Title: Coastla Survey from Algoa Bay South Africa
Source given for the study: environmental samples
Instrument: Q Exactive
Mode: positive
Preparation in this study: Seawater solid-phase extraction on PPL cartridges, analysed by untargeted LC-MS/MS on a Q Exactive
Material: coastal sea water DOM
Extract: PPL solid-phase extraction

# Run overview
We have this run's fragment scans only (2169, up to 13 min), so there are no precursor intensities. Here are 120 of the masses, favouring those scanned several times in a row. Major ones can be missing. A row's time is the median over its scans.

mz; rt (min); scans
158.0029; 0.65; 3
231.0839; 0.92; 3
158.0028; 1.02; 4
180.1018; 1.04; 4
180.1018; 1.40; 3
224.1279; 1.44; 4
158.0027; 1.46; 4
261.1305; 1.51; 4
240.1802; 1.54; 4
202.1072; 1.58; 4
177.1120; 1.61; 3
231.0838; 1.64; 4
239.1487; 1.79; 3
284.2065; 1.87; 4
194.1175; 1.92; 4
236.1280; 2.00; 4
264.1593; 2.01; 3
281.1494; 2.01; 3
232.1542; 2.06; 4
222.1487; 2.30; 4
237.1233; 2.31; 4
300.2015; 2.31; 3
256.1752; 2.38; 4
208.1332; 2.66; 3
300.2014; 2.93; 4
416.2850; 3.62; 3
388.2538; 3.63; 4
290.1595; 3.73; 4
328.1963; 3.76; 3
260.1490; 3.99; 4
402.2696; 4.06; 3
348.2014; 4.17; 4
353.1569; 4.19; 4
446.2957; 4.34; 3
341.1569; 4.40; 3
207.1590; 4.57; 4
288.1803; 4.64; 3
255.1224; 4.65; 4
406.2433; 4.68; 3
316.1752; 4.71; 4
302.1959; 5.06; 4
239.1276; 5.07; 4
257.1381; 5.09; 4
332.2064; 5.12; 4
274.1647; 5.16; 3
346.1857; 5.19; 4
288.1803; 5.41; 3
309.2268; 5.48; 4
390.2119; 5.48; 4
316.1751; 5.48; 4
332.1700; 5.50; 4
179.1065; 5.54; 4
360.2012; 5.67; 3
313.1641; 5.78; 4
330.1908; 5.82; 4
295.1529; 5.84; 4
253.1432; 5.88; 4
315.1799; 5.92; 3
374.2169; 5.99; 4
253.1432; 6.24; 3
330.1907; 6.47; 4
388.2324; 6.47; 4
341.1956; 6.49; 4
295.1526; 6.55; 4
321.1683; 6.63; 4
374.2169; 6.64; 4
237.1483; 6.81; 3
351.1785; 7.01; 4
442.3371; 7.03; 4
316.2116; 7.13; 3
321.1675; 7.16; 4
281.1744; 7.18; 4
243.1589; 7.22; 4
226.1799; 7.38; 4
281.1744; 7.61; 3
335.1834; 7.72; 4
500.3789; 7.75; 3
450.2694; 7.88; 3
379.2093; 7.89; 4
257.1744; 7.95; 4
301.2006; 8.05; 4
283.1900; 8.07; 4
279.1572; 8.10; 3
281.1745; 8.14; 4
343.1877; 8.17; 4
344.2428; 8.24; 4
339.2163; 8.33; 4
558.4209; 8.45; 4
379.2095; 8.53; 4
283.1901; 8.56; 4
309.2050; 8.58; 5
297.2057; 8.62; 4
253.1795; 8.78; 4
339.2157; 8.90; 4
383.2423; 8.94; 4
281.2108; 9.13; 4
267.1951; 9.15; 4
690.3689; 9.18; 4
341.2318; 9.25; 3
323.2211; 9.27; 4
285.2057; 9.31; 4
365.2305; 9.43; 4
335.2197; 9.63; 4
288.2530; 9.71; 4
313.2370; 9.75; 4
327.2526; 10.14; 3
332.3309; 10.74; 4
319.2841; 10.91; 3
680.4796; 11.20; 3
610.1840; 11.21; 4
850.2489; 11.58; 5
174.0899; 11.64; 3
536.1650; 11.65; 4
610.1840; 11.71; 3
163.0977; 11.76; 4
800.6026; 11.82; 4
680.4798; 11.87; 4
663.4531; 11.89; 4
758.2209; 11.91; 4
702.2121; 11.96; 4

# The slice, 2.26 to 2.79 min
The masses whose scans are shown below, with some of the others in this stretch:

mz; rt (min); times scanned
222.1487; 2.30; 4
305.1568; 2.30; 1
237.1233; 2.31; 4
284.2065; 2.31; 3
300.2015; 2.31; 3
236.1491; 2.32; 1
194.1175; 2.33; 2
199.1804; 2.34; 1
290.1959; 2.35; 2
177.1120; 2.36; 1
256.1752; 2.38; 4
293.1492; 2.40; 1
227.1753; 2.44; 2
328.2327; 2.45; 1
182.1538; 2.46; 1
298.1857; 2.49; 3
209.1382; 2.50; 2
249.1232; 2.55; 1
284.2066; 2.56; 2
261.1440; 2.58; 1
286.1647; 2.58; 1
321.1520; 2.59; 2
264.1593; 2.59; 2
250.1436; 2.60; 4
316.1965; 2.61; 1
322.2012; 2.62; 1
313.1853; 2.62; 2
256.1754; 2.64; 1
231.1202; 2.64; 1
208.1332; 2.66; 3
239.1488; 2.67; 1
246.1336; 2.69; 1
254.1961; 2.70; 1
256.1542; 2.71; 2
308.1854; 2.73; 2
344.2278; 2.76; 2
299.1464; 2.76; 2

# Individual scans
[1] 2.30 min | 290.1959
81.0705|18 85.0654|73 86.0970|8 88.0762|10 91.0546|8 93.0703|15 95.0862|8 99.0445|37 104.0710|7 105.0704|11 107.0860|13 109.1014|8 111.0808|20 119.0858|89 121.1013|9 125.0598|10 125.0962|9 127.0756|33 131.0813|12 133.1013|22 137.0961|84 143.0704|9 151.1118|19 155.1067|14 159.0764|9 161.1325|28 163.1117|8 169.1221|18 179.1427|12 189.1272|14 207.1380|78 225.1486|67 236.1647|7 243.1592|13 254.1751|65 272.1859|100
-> The ion is C14H28NO5+.
Annotated peaks:
- m/z 272.1859 C14H26NO4+
- m/z 254.1751 C14H24NO3+
- m/z 243.1592 C13H23O4+
- m/z 236.1647 C14H22NO2+
- m/z 225.1486 C13H21O3+
- m/z 207.1380 C13H19O2+
- m/z 189.1272 C13H17O+
- m/z 179.1427 C12H19O+
- m/z 169.1221 C10H17O2+
- m/z 163.1117 C11H15O+
- m/z 161.1325 C12H17+
- m/z 155.1067 C9H15O2+
- m/z 151.1118 C10H15O+
- m/z 143.0704 C7H11O3+
- m/z 133.1013 C10H13+
- m/z 127.0756 C7H11O2+
- m/z 125.0962 C8H13O+
- m/z 125.0598 C7H9O2+
- m/z 119.0858 C9H11+
- m/z 111.0808 C7H11O+
- m/z 109.1014 C8H13+
- m/z 107.0860 C8H11+
- m/z 105.0704 C8H9+
- m/z 104.0710 C4H10NO2+
- m/z 99.0445 C5H7O2+
- m/z 95.0862 C7H11+
- m/z 93.0703 C7H9+
- m/z 91.0546 C7H7+
- m/z 88.0762 C4H10NO+
- m/z 86.0970 C5H12N+
- m/z 85.0654 C5H9O+
- m/z 81.0705 C6H9+

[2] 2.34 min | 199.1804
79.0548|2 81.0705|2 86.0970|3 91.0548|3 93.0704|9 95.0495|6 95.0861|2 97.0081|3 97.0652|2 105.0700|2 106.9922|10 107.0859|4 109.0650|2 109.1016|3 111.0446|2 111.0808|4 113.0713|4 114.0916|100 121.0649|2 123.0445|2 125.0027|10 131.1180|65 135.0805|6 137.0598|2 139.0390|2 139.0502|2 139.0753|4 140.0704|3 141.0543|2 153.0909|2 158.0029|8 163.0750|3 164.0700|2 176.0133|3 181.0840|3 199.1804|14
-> Ion C11H23N2O+, likely [M+H]+ of C11H22N2O; structure open.
Chance of each structure for C11H22N2O [M+H]+:
- CC(=O)NCCCCNC1CCCC1 (0.16)
- not listed (0.84)
Annotated peaks:
- m/z 199.1804 precursor
- m/z 131.1180 C6H15N2O+
- m/z 114.0916 C6H12NO+
- m/z 113.0713 C5H9N2O+
- m/z 111.0808 C7H11O+
- m/z 107.0859 C8H11+
- m/z 95.0495 C6H7O+
- m/z 93.0704 C7H9+

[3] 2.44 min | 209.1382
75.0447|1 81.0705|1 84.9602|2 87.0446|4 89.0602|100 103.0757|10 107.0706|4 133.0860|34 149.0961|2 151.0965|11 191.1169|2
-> Ion C9H21O5+, likely [M+H]+ of C9H20O5; structure open.
Chance of each structure for C9H20O5 [M+H]+:
- 2-[2-[2-(2-hydroxyethoxy)ethoxy]ethoxy]propan-1-ol, CC(CO)OCCOCCOCCO (in silico) (0.16)
- COCCOCCOCCOCCO (0.06)
- not listed (0.78)
Annotated peaks:
- m/z 151.0965 C6H15O4+
- m/z 133.0860 C6H13O3+
- m/z 107.0706 C4H11O3+
- m/z 103.0757 C5H11O2+
- m/z 89.0602 C4H9O2+

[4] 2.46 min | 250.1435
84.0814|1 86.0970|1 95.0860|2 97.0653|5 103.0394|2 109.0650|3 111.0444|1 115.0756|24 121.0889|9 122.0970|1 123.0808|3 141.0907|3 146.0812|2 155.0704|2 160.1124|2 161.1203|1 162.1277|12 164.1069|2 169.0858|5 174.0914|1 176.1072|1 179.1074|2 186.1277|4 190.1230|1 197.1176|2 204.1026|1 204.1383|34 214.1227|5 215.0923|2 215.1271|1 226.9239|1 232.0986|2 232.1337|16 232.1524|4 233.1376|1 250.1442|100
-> The ion is C14H20NO3+.
Annotated peaks:
- m/z 250.1442 precursor
- m/z 232.1337 C14H18NO2+
- m/z 214.1227 C14H16NO+
- m/z 204.1383 C13H18NO+
- m/z 204.1026 C12H14NO2+
- m/z 197.1176 C11H17O3+
- m/z 190.1230 C12H16NO+
- m/z 186.1277 C13H16N+
- m/z 179.1074 C11H15O2+
- m/z 169.0858 C9H13O3+
- m/z 164.1069 C10H14NO+
- m/z 162.1277 C11H16N+
- m/z 160.1124 C11H14N+
- m/z 155.0704 C8H11O3+
- m/z 146.0812 C6H12NO3+
- m/z 141.0907 C8H13O2+
- m/z 115.0756 C6H11O2+
- m/z 109.0650 C7H9O+
- m/z 103.0394 C4H7O3+
- m/z 97.0653 C6H9O+
- m/z 95.0860 C7H11+

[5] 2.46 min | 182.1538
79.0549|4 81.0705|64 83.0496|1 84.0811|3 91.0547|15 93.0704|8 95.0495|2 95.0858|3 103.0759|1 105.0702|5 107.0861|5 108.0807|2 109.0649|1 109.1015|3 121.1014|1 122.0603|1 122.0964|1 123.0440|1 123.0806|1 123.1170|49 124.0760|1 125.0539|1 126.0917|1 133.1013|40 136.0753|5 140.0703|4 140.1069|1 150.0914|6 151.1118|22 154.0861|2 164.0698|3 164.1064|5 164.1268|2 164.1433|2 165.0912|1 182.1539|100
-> The ion is C11H20NO+.
Annotated peaks:
- m/z 182.1539 precursor
- m/z 151.1118 C10H15O+
- m/z 133.1013 C10H13+
- m/z 123.1170 C9H15+
- m/z 109.1015 C8H13+
- m/z 107.0861 C8H11+
- m/z 105.0702 C8H9+
- m/z 95.0858 C7H11+
- m/z 93.0704 C7H9+
- m/z 91.0547 C7H7+
- m/z 84.0811 C5H10N+
- m/z 81.0705 C6H9+
- m/z 79.0549 C6H7+

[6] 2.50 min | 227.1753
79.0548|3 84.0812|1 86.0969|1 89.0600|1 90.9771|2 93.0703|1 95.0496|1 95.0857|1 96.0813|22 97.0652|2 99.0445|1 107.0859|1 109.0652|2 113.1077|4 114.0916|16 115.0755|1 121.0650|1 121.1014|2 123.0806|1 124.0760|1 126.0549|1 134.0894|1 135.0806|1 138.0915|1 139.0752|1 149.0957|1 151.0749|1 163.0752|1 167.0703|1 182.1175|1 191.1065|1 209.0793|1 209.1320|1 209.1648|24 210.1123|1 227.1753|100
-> The ion is C12H23N2O2+.
Annotated peaks:
- m/z 227.1753 precursor
- m/z 209.1648 C12H21N2O+
- m/z 149.0957 C10H13O+
- m/z 121.0650 C8H9O+
- m/z 114.0916 C6H12NO+
- m/z 113.1077 C6H13N2+
- m/z 109.0652 C7H9O+
- m/z 107.0859 C8H11+
- m/z 97.0652 C6H9O+
- m/z 96.0813 C6H10N+
- m/z 79.0548 C6H7+

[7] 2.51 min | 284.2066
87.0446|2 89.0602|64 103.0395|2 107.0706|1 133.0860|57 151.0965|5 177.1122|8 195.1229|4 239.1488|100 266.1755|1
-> Ion C12H30NO6+, likely [M+NH4]+ of C12H26O6; structure open. Class: Organooxygen compounds.
Chance of each structure for C12H26O6 [M+NH4]+:
- 3,6,9,12,15-Pentaoxaheptadecan-1-ol, CCOCCOCCOCCOCCOCCO (0.50)
- not listed (0.50)
Annotated peaks:
- m/z 239.1488 C10H23O6+
- m/z 195.1229 C8H19O5+
- m/z 151.0965 C6H15O4+
- m/z 133.0860 C6H13O3+
- m/z 89.0602 C4H9O2+

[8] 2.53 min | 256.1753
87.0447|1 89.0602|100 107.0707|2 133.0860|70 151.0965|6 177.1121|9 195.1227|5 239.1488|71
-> C10H22O6, seen as [M+NH4]+; assigned to pentaethylene glycol, OCCOCCOCCOCCOCCO. Class: Organooxygen compounds.
Chance of each structure for C10H22O6 [M+NH4]+:
- pentaethylene glycol, OCCOCCOCCOCCOCCO (0.91)
- not listed (0.09)
Annotated peaks:
- m/z 239.1488 C10H23O6+
- m/z 195.1227 C8H19O5+ (piece *OCCOCCOCCOCCO)
- m/z 177.1121 C8H17O4+ (piece *CCOCCOCCOCCO)
- m/z 151.0965 C6H15O4+ (piece *OCCOCCOCCO)
- m/z 133.0860 C6H13O3+ (piece *CCOCCOCCO)
- m/z 89.0602 C4H9O2+ (piece *CCOCCO)

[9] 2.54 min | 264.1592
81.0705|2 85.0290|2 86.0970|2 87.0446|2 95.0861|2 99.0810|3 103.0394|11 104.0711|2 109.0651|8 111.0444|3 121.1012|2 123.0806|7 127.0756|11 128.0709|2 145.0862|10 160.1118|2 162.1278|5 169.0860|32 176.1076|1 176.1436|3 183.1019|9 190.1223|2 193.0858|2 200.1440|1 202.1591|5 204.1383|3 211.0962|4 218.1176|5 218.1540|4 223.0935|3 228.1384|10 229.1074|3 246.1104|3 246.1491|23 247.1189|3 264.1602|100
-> The ion is C15H22NO3+.
Annotated peaks:
- m/z 264.1602 precursor
- m/z 246.1491 C15H20NO2+
- m/z 228.1384 C15H18NO+
- m/z 218.1540 C14H20NO+
- m/z 218.1176 C13H16NO2+
- m/z 204.1383 C13H18NO+
- m/z 202.1591 C14H20N+
- m/z 200.1440 C14H18N+
- m/z 193.0858 C11H13O3+
- m/z 190.1223 C12H16NO+
- m/z 183.1019 C10H15O3+
- m/z 176.1436 C12H18N+
- m/z 176.1076 C11H14NO+
- m/z 169.0860 C9H13O3+
- m/z 162.1278 C11H16N+
- m/z 160.1118 C11H14N+
- m/z 145.0862 C7H13O3+
- m/z 128.0709 C6H10NO2+
- m/z 127.0756 C7H11O2+
- m/z 111.0444 C6H7O2+
- m/z 109.0651 C7H9O+
- m/z 104.0711 C4H10NO2+
- m/z 103.0394 C4H7O3+
- m/z 99.0810 C6H11O+
- m/z 95.0861 C7H11+
- m/z 87.0446 C4H7O2+
- m/z 86.0970 C5H12N+
- m/z 85.0290 C4H5O2+
- m/z 81.0705 C6H9+

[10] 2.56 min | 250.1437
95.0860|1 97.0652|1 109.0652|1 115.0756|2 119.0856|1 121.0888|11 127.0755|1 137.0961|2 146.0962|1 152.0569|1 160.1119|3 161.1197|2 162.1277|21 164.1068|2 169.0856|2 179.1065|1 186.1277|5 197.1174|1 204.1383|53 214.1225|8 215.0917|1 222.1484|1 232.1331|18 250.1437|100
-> The ion is C14H20NO3+.
Annotated peaks:
- m/z 250.1437 precursor
- m/z 232.1331 C14H18NO2+
- m/z 214.1225 C14H16NO+
- m/z 204.1383 C13H18NO+
- m/z 186.1277 C13H16N+
- m/z 162.1277 C11H16N+
- m/z 160.1119 C11H14N+

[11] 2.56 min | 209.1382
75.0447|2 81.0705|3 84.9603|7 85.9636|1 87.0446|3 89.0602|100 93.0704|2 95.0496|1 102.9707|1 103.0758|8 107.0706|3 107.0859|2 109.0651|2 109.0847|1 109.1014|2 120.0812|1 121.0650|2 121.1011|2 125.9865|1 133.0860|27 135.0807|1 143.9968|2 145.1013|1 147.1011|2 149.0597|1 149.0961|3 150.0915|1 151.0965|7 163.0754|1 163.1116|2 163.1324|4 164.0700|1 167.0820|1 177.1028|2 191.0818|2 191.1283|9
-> Ion C9H21O5+, likely [M+H]+ of C9H20O5; structure open. Class: Organooxygen compounds.
Annotated peaks:
- m/z 191.1283 C9H19O4+
- m/z 151.0965 C6H15O4+
- m/z 133.0860 C6H13O3+
- m/z 103.0758 C5H11O2+
- m/z 89.0602 C4H9O2+

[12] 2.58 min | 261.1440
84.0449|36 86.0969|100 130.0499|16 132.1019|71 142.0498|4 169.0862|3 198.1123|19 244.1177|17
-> Level 2: gamma-Glutamylleucine | C11H20N2O5 | [M+H]+ | CC(C)CC(N=C(O)CCC(N)C(=O)O)C(=O)O Stereochemistry is not determined.
Annotated peaks:
- m/z 244.1177 C11H18NO5+
- m/z 198.1123 C10H16NO3+
- m/z 169.0862 C9H13O3+
- m/z 142.0498 C6H8NO3+
- m/z 132.1019 C6H14NO2+
- m/z 130.0499 C5H8NO3+
- m/z 86.0969 C5H12N+
- m/z 84.0449 C4H6NO+

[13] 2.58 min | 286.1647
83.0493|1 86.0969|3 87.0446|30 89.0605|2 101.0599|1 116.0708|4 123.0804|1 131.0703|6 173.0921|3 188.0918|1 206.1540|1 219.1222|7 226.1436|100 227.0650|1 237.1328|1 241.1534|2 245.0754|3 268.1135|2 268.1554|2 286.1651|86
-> Ion formula probably C14H24NO5+.
Annotated peaks:
- m/z 286.1651 precursor
- m/z 226.1436 C12H20NO3+
- m/z 219.1222 C10H19O5+
- m/z 131.0703 C6H11O3+
- m/z 116.0708 C5H10NO2+
- m/z 87.0446 C4H7O2+

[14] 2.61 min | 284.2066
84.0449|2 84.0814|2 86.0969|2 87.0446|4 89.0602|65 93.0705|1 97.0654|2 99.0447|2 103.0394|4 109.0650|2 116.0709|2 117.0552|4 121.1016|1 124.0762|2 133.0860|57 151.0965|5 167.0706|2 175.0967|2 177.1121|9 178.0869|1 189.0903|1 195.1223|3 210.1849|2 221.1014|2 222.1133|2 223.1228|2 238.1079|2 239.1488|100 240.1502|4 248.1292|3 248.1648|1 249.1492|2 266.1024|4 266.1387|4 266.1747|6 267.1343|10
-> Ion C12H30NO6+, likely [M+NH4]+ of C12H26O6; structure open.
Chance of each structure for C12H26O6 [M+NH4]+:
- 3,6,9,12,15-Pentaoxaheptadecan-1-ol, CCOCCOCCOCCOCCOCCO (0.41)
- not listed (0.59)
Annotated peaks:
- m/z 239.1488 C10H23O6+
- m/z 151.0965 C6H15O4+
- m/z 133.0860 C6H13O3+
- m/z 103.0394 C4H7O3+
- m/z 89.0602 C4H9O2+

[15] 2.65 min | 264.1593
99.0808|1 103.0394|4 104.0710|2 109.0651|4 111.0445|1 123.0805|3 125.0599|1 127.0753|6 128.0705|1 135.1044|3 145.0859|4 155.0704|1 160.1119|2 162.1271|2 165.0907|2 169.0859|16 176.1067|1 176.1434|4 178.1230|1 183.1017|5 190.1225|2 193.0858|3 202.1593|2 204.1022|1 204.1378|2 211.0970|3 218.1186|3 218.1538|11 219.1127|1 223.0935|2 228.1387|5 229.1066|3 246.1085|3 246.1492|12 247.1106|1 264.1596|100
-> Ion C15H22NO3+, likely [M+H]+ of C15H21NO3; structure open.
Annotated peaks:
- m/z 264.1596 precursor
- m/z 246.1492 C15H20NO2+
- m/z 228.1387 C15H18NO+
- m/z 218.1538 C14H20NO+
- m/z 218.1186 C13H16NO2+
- m/z 204.1378 C13H18NO+
- m/z 204.1022 C12H14NO2+
- m/z 202.1593 C14H20N+
- m/z 193.0858 C11H13O3+
- m/z 190.1225 C12H16NO+
- m/z 183.1017 C10H15O3+
- m/z 178.1230 C11H16NO+
- m/z 176.1434 C12H18N+
- m/z 176.1067 C11H14NO+
- m/z 169.0859 C9H13O3+
- m/z 165.0907 C10H13O2+
- m/z 162.1271 C11H16N+
- m/z 160.1119 C11H14N+
- m/z 155.0704 C8H11O3+
- m/z 145.0859 C7H13O3+
- m/z 135.1044 C9H13N+•
- m/z 128.0705 C6H10NO2+
- m/z 127.0753 C7H11O2+
- m/z 125.0599 C7H9O2+
- m/z 111.0445 C6H7O2+
- m/z 109.0651 C7H9O+
- m/z 104.0710 C4H10NO2+
- m/z 103.0394 C4H7O3+
- m/z 99.0808 C6H11O+

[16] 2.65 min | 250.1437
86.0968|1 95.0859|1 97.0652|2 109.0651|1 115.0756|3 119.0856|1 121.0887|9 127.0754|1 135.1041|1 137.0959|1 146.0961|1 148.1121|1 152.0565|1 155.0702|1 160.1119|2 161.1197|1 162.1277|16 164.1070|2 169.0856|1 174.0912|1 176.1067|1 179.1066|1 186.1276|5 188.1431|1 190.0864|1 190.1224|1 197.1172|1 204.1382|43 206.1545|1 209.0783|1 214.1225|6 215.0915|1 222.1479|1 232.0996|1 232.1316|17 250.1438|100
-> The ion is C14H20NO3+.
Annotated peaks:
- m/z 250.1438 precursor
- m/z 214.1225 C14H16NO+
- m/z 204.1382 C13H18NO+
- m/z 186.1276 C13H16N+
- m/z 164.1070 C10H14NO+
- m/z 162.1277 C11H16N+
- m/z 160.1119 C11H14N+
- m/z 115.0756 C6H11O2+

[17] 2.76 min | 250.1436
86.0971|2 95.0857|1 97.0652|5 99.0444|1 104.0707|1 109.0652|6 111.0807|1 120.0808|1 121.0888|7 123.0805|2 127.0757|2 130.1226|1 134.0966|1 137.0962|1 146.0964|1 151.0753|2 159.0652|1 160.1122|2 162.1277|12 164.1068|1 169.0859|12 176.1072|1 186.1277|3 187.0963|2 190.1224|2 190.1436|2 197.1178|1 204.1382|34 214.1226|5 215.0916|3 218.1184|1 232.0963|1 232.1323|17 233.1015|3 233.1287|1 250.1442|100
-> The ion is C14H20NO3+.
Annotated peaks:
- m/z 250.1442 precursor
- m/z 214.1226 C14H16NO+
- m/z 204.1382 C13H18NO+
- m/z 190.1224 C12H16NO+
- m/z 186.1277 C13H16N+
- m/z 169.0859 C9H13O3+
- m/z 162.1277 C11H16N+
- m/z 160.1122 C11H14N+
- m/z 151.0753 C9H11O2+
- m/z 127.0757 C7H11O2+
- m/z 120.0808 C8H10N+
- m/z 109.0652 C7H9O+
- m/z 97.0652 C6H9O+
- m/z 86.0971 C5H12N+

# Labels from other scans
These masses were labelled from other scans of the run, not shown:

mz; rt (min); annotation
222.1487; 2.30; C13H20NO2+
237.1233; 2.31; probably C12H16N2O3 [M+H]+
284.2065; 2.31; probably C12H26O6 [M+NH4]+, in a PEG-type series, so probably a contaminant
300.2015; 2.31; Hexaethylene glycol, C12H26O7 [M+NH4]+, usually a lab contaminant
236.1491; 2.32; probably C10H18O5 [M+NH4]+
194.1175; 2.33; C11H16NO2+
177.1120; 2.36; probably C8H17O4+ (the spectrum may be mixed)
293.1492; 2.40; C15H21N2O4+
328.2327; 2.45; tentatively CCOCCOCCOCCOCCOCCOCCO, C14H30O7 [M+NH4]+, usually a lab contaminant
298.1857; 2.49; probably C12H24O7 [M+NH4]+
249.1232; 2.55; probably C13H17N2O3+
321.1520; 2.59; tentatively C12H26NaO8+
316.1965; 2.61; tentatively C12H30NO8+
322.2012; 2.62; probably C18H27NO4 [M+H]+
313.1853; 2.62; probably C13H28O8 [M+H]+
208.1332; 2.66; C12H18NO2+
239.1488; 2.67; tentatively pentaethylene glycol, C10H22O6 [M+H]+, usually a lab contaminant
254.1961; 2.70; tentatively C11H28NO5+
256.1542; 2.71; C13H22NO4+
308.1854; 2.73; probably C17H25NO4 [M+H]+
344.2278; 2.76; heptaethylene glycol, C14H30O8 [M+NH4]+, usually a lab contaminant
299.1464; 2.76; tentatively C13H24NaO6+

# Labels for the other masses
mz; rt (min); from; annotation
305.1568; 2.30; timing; probably [M+Na]+ of the molecule that gives 300.2015 (Hexaethylene glycol), usually a lab contaminant
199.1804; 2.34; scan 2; probably C11H22N2O [M+H]+
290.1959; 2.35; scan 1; C14H28NO5+
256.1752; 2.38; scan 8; pentaethylene glycol, C10H22O6 [M+NH4]+, usually a lab contaminant
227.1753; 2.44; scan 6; C12H23N2O2+
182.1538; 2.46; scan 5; C11H20NO+
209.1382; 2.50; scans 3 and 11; probably C9H20O5 [M+H]+
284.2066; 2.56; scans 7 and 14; probably C12H26O6 [M+NH4]+, in a PEG-type series, so probably a contaminant
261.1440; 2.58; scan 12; putatively gamma-Glutamylleucine or an isomer, C11H20N2O5 [M+H]+
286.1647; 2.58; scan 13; tentatively C14H24NO5+
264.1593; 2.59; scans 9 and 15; probably C15H21NO3 [M+H]+
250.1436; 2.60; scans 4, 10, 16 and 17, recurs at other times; C14H20NO3+ (perhaps background, or a peak's tail)
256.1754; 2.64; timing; probably [M+NH4]+ of the molecule that gives 239.1488 (tentatively pentaethylene glycol), usually a lab contaminant
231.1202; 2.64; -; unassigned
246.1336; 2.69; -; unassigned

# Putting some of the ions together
- At 2.31 min, 2 masses probably come from one molecule, Hexaethylene glycol (C12H26O7), usually a lab contaminant: 300.2015 [M+NH4]+ and 305.1568 [M+Na]+.
- At 2.67 min, 2 masses probably come from one molecule, tentatively pentaethylene glycol (C10H22O6), usually a lab contaminant: 239.1488 [M+H]+ and 256.1754 [M+NH4]+.